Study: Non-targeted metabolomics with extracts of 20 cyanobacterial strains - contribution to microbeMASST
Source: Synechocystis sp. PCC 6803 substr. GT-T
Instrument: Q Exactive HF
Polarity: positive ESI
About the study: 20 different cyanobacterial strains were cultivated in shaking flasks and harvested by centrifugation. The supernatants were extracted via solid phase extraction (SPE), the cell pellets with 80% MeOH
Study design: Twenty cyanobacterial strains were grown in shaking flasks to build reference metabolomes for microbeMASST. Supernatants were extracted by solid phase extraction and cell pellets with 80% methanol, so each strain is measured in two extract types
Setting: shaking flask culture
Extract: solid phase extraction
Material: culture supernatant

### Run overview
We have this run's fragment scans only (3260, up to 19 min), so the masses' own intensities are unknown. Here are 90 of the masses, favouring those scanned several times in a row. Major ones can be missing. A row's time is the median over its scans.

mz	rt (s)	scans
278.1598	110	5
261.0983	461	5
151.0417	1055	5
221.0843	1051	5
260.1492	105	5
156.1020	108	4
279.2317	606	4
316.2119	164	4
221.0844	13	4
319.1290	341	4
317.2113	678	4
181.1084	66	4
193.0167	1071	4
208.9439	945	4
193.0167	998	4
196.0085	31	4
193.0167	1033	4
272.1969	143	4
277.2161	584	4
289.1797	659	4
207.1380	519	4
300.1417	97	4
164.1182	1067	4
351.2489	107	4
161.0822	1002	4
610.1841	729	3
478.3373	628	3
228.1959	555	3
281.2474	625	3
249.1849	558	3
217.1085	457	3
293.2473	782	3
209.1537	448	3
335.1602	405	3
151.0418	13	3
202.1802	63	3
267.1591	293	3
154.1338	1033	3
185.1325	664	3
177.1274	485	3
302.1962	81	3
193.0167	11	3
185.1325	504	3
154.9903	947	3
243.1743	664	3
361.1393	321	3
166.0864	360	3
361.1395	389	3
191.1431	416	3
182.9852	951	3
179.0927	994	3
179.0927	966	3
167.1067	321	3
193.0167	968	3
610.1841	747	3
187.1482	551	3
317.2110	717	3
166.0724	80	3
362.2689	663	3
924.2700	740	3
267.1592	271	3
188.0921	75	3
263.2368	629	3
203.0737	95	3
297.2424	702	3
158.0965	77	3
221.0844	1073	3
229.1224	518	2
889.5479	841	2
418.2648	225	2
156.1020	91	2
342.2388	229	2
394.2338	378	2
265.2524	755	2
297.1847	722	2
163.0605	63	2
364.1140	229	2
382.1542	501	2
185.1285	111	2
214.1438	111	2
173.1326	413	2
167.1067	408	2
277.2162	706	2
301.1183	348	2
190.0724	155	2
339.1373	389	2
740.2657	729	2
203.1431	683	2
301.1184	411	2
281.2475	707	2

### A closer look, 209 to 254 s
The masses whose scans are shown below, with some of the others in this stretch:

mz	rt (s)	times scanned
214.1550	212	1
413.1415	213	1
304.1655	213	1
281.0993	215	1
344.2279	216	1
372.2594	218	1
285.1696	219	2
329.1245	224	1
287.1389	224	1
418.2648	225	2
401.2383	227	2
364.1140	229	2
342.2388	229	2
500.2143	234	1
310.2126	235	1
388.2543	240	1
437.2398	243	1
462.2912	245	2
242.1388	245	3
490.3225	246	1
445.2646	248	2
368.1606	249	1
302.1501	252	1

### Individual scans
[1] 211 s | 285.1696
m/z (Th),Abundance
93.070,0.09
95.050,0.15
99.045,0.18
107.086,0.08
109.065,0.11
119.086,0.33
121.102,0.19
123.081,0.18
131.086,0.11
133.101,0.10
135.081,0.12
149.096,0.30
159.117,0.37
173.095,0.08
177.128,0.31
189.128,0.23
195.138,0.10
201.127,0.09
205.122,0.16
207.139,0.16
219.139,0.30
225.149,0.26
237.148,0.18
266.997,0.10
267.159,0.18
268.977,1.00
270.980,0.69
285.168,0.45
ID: Ion C15H25O5+, likely [M+H]+ of C15H24O5; structure open.
Peak formulas, by exact mass:
  93.070 C7H9+
  95.050 C6H7O+
  99.045 C5H7O2+
  107.086 C8H11+
  109.065 C7H9O+
  119.086 C9H11+
  121.102 C9H13+
  123.081 C8H11O+
  131.086 C10H11+
  133.101 C10H13+
  135.081 C9H11O+
  149.096 C10H13O+
  159.117 C12H15+
  177.128 C12H17O+
  189.128 C13H17O+
  195.138 C12H19O2+ (C3H6O3 lost)
  205.122 C13H17O2+
  207.139 C13H19O2+ (C2H6O3 lost)
  219.139 C14H19O2+
  225.149 C13H21O3+ (C2H4O2 lost)
  267.159 C15H23O4+ (H2O lost)
  285.168 C15H25O5+ precursor
Possible structures for C15H24O5 [M+H]+ (probability):
  0.16 Dihydroartemisinin, CC1CCC2C(C)C(O)OC3OC4(C)CCC1C32OO4
  0.09 CC1CCC2C(C)(O)COC3OC4(C)CCC1C32OO4
  0.07 CC(=O)OC1OC(O)C(C)C2CCC(C)C3CCOC132
  0.05 CC1CCC2C(CO)COC3OC4(C)CCC1C32OO4
  0.63 not listed

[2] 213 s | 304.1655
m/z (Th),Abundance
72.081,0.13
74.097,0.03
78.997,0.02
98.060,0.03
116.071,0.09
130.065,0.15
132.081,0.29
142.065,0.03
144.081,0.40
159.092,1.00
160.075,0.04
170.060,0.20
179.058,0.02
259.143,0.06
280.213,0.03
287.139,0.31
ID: Likely tryptophylvaline, CC(C)C(NC(=O)C(N)Cc1c[nH]c2ccccc12)C(=O)O or a close isomer (C16H21N3O3, [M+H]+).
Peak formulas, by exact mass:
  72.081 C4H10N+
  116.071 C5H10NO2+
  130.065 C9H8N+
  132.081 C9H10N+
  144.081 C10H10N+
  159.092 C10H11N2+
  170.060 C11H8NO+

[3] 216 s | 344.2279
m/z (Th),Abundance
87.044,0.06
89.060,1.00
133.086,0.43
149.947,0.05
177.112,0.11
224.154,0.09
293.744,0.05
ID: [M+NH4]+ of C14H30O8: heptaethylene glycol, OCCOCCOCCOCCOCCOCCOCCO.
Peak formulas, by exact mass:
  87.044 C4H7O2+
  89.060 C4H9O2+ (piece *CCOCCO)
  133.086 C6H13O3+ (piece *CCOCCOCCO)
  177.112 C8H17O4+ (piece *CCOCCOCCOCCO)
Possible structures for C14H30O8 [M+NH4]+ (probability):
  0.93 heptaethylene glycol, OCCOCCOCCOCCOCCOCCOCCO
  0.07 not listed

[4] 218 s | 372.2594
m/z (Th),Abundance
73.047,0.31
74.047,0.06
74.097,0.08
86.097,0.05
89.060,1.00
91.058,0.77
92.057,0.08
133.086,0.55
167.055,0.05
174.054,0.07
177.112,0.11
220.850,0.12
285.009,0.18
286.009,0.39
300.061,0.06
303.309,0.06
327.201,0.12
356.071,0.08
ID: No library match. Formula: undetermined. Small ions: 133.086 C6H13O3+, 89.060 C4H9O2+, 74.097 C4H12N+. Often a marker: 133.086 (polyethylene glycol unit), 89.060 (polyethylene glycol unit); isomers are possible.

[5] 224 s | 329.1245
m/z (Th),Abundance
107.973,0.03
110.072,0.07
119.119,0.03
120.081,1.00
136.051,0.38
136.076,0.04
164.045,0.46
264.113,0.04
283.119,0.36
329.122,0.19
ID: Ion formula probably C16H17N4O4+.
Peak formulas, by exact mass:
  110.072 C5H8N3+
  120.081 C8H10N+
  136.051 C6H6N3O+
  164.045 C7H6N3O2+
  283.119 C15H15N4O2+ (CH2O2 lost)
  329.122 C16H17N4O4+ precursor

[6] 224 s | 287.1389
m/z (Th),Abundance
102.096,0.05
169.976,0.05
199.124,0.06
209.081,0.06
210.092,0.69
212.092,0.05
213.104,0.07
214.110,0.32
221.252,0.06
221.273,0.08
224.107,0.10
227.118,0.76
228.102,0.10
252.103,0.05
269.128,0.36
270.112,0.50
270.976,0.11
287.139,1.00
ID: Ion C16H19N2O3+, likely [M+H]+ of C16H18N2O3; structure open.
Peak formulas, by exact mass:
  199.124 C13H15N2+ (C3H4O3 lost)
  210.092 C14H12NO+ (C2H7NO2 lost)
  213.104 C13H13N2O+ (C3H6O2 lost)
  214.110 C13H14N2O+•
  224.107 C15H14NO+ (CH5NO2 lost)
  227.118 C14H15N2O+ (C2H4O2 lost)
  228.102 C14H14NO2+ (C2H5NO lost)
  252.103 C16H14NO2+ (H2O + NH3 lost)
  270.112 C16H16NO3+ (NH3 lost)
  287.139 C16H19N2O3+ precursor
Possible structures for C16H18N2O3 [M+H]+ (probability):
  0.10 C=CC1=C(C)C(=O)NC1=Cc1[nH]cc(CCC(=O)O)c1C
  0.07 C=CC1=C(C)C(=Cc2[nH]cc(CCC(=O)O)c2C)NC1=O
  0.83 not listed

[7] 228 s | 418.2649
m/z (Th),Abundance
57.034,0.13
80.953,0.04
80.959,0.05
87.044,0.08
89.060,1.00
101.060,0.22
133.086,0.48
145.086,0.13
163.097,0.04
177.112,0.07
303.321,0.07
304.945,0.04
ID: Ion C17H40NO10+, likely [M+NH4]+ of C17H36O10; structure open.
Peak formulas, by exact mass:
  57.034 C3H5O+
  87.044 C4H7O2+
  89.060 C4H9O2+
  101.060 C5H9O2+
  133.086 C6H13O3+
  145.086 C7H13O3+
  163.097 C7H15O4+
  177.112 C8H17O4+
Possible structures for C17H36O10 [M+NH4]+ (probability):
  0.14 OCCOCCOCCOCCOCC(O)COCCOCCOCCO (in silico)
  0.86 not listed

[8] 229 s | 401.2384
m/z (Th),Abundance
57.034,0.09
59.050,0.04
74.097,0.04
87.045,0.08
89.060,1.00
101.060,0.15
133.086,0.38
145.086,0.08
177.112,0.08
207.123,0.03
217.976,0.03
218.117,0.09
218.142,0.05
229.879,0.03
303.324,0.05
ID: Elutes with scan 7, and together they fit one molecule, C17H36O10, as [M+NH4]+ there and [M+H]+ here. So this ion is probably C17H37O10+.
Peak formulas, by exact mass:
  57.034 C3H5O+
  59.050 C3H7O+
  87.045 C4H7O2+
  89.060 C4H9O2+
  101.060 C5H9O2+
  133.086 C6H13O3+
  145.086 C7H13O3+
  177.112 C8H17O4+
Possible structures for C17H36O10 [M+H]+ (probability):
  0.08 OCCOCCOCCOCCOCC(O)COCCOCCOCCO (in silico)
  0.03 OCCOCCOCCOCCOCC(CO)OCCOCCOCCO (in silico)
  0.89 not listed

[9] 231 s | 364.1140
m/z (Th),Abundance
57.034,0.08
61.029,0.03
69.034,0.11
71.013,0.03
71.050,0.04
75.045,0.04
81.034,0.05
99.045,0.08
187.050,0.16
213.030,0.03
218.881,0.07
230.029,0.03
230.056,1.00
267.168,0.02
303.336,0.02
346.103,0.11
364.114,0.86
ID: [M+H]+ of C16H17N3O7, probably 8-Hydroxy-5-deazaflavin, O=c1ccc2cc3c(=O)[nH]c(=O)[nH]c3n(CC(O)C(O)C(O)CO)c-2c1.
Peak formulas, by exact mass:
  57.034 C3H5O+
  69.034 C4H5O+
  81.034 C5H5O+
  99.045 C5H7O2+
  187.050 C10H7N2O2+
  230.056 C11H8N3O3+ (piece *n1c2cc(=O)ccc-2cc2c(=O)[nH]c(=O)[nH]c21)
  364.114 C16H18N3O7+ precursor
Possible structures for C16H17N3O7 [M+H]+ (probability):
  0.77 8-Hydroxy-5-deazaflavin, O=c1ccc2cc3c(=O)[nH]c(=O)[nH]c3n(CC(O)C(O)C(O)CO)c-2c1
  0.23 not listed

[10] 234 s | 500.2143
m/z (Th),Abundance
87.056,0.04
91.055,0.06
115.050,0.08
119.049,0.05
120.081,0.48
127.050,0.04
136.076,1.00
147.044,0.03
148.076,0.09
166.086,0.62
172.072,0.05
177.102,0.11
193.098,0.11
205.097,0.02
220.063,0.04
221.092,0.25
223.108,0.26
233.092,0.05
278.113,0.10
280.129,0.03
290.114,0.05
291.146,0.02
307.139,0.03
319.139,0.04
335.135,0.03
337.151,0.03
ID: Likely NC(Cc1ccc(O)cc1)C(=O)NCC(=O)NCC(=O)NCC(=O)NC(Cc1ccccc1)C(=O)O or a close isomer (C24H29N5O7, [M+H]+). Class: Polypeptides.
Peak formulas, by exact mass:
  87.056 C3H7N2O+
  91.055 C7H7+
  115.050 C4H7N2O2+
  119.049 C8H7O+
  120.081 C8H10N+
  136.076 C8H10NO+
  148.076 C9H10NO+
  166.086 C9H12NO2+
  172.072 C6H10N3O3+
  177.102 C10H13N2O+
  193.098 C10H13N2O2+
  221.092 C11H13N2O3+
  223.108 C11H15N2O3+
  233.092 C12H13N2O3+
  290.114 C14H16N3O4+

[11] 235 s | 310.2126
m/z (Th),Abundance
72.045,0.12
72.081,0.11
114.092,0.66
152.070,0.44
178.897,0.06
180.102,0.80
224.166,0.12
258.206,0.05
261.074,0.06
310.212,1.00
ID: The ion is C16H28N3O3+.
Peak formulas, by exact mass:
  72.045 C3H6NO+
  72.081 C4H10N+
  114.092 C6H12NO+
  152.070 C8H10NO2+
  180.102 C10H14NO2+
  224.166 C13H22NO2+ (C3H6N2O lost)
  310.212 C16H28N3O3+ precursor

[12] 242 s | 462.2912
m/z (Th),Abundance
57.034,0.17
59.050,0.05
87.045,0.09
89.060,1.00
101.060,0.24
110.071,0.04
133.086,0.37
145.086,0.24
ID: Ion C19H44NO11+, likely [M+NH4]+ of C19H40O11; structure open. Class: Glycerolipids.
Peak formulas, by exact mass:
  57.034 C3H5O+
  59.050 C3H7O+
  87.045 C4H7O2+
  89.060 C4H9O2+
  101.060 C5H9O2+
  133.086 C6H13O3+
  145.086 C7H13O3+
Possible structures for C19H40O11 [M+NH4]+ (probability):
  0.06 OCCOCCOCCOCCOCC(O)COCCOCCOCCOCCO (in silico)
  0.05 OCCOCCOCCOCCOCCOCC(O)COCCOCCOCCO (in silico)
  0.89 not listed

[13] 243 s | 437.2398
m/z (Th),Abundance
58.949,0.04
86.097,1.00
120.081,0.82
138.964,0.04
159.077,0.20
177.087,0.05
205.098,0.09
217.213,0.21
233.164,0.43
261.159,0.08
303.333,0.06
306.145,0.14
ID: Ion C21H33N4O6+, likely [M+H]+ of C21H32N4O6; structure open.
Peak formulas, by exact mass:
  86.097 C5H12N+
  120.081 C8H10N+
  159.077 C6H11N2O3+
  177.087 C6H13N2O4+
  205.098 C11H13N2O2+
  306.145 C15H20N3O4+
Possible structures for C21H32N4O6 [M+H]+ (probability):
  0.13 CC(C)CC(NC(=O)C(N)Cc1ccccc1)C(=O)NC(C)C(=O)NC(CO)C(=O)O (in silico)
  0.04 CCC(C)C(NC(=O)C(N)Cc1ccccc1)C(=O)NC(C)C(=O)NC(CO)C(=O)O (in silico)
  0.83 not listed

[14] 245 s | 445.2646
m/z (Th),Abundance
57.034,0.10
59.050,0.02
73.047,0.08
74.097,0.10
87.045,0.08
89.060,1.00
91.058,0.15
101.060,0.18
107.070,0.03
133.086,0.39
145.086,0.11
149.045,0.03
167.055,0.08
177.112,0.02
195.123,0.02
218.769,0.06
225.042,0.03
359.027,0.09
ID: Comes out with scan 12, and together they fit one molecule, C19H40O11, as [M+NH4]+ there and [M+H]+ here. The ion is then C19H41O11+.
Peak formulas, by exact mass:
  57.034 C3H5O+
  87.045 C4H7O2+
  89.060 C4H9O2+
  101.060 C5H9O2+
  133.086 C6H13O3+
  145.086 C7H13O3+
  167.055 C5H11O6+

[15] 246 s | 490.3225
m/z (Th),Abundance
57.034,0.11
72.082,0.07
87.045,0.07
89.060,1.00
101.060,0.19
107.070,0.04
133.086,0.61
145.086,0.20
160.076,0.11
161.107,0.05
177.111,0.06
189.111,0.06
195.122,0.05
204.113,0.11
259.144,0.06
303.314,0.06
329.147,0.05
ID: Ion C21H48NO11+, likely [M+NH4]+ of C21H44O11; structure open.
Peak formulas, by exact mass:
  57.034 C3H5O+
  87.045 C4H7O2+
  89.060 C4H9O2+
  101.060 C5H9O2+
  107.070 C4H11O3+
  133.086 C6H13O3+
  145.086 C7H13O3+
  160.076 C10H10NO+

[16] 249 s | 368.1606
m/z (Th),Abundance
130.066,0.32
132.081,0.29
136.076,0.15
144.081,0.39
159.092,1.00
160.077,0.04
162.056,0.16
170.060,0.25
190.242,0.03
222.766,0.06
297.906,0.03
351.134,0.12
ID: Likely Tryptophyltyrosine, NC(Cc1c[nH]c2ccccc12)C(=O)NC(Cc1ccc(O)cc1)C(=O)O or a close isomer (C20H21N3O4, [M+H]+).
Peak formulas, by exact mass:
  130.066 C9H8N+
  132.081 C9H10N+
  136.076 C8H10NO+
  144.081 C10H10N+
  159.092 C10H11N2+
  162.056 C9H8NO2+
  170.060 C11H8NO+
  351.134 C20H19N2O4+ (NH3 lost)

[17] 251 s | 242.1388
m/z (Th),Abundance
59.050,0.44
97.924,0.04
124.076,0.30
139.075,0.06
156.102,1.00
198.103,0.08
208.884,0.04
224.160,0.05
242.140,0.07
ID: The ion is C12H20NO4+.
Peak formulas, by exact mass:
  59.050 C3H7O+
  124.076 C7H10NO+
  139.075 C8H11O2+
  156.102 C8H14NO2+ (C4H6O2 lost)
  242.140 C12H20NO4+ precursor

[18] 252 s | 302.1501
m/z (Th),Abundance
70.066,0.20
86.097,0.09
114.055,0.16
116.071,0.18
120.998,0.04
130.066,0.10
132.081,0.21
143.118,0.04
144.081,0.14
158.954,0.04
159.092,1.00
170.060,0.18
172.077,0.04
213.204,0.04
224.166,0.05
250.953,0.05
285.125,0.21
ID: [M+H]+ of C16H19N3O3: trp-pro, NC(Cc1c[nH]c2ccccc12)C(=O)N1CCCC1C(=O)O, or an isomer much like it.
Peak formulas, by exact mass:
  70.066 C4H8N+
  86.097 C5H12N+
  114.055 C5H8NO2+
  116.071 C5H10NO2+
  130.066 C9H8N+
  132.081 C9H10N+
  144.081 C10H10N+
  159.092 C10H11N2+
  170.060 C11H8NO+
  285.125 C16H17N2O3+ (NH3 lost)

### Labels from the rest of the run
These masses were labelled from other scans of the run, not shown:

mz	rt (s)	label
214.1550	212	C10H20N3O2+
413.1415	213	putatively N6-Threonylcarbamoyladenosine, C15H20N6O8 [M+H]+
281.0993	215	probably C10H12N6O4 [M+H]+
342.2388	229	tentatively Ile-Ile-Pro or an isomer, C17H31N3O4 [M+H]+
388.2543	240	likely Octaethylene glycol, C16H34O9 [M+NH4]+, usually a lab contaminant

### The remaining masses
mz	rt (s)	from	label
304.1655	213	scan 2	likely tryptophylvaline or an isomer, C16H21N3O3 [M+H]+
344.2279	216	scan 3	heptaethylene glycol, C14H30O8 [M+NH4]+, usually a lab contaminant
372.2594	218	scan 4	unassigned
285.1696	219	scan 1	probably C15H24O5 [M+H]+
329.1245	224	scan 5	tentatively C16H17N4O4+
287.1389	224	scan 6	probably C16H18N2O3 [M+H]+
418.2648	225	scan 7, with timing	probably [M+NH4]+ of the molecule that gives 401.2383 (C17H36O10), in a PEG-type series, so probably a contaminant
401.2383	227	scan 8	probably C17H36O10 [M+H]+, in a PEG-type series, so probably a contaminant
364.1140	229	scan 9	likely 8-Hydroxy-5-deazaflavin, C16H17N3O7 [M+H]+
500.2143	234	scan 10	likely NC(Cc1ccc(O)cc1)C(=O)NCC(=O)NCC(=O)NCC(=O)NC(Cc1ccccc1)C(=O)O or an isomer, C24H29N5O7 [M+H]+
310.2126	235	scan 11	C16H28N3O3+
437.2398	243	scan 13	probably C21H32N4O6 [M+H]+
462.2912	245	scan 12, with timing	probably [M+NH4]+ of the molecule that gives 445.2646 (C19H40O11), in a PEG-type series, so probably a contaminant
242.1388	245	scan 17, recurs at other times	C12H20NO4+ (perhaps background, or a peak's tail)
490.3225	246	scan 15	probably C21H44O11 [M+NH4]+
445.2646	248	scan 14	probably C19H40O11 [M+H]+, in a PEG-type series, so probably a contaminant
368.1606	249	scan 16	likely Tryptophyltyrosine or an isomer, C20H21N3O4 [M+H]+
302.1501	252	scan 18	trp-pro or an isomer, C16H19N3O3 [M+H]+

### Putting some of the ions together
- At 227 s, 2 masses probably come from one molecule, C17H36O10, in a PEG-type series, so probably a contaminant: 401.2383 [M+H]+ and 418.2648 [M+NH4]+.
- At 248 s, 2 masses probably come from one molecule, C19H40O11, in a PEG-type series, so probably a contaminant: 445.2646 [M+H]+ and 462.2912 [M+NH4]+.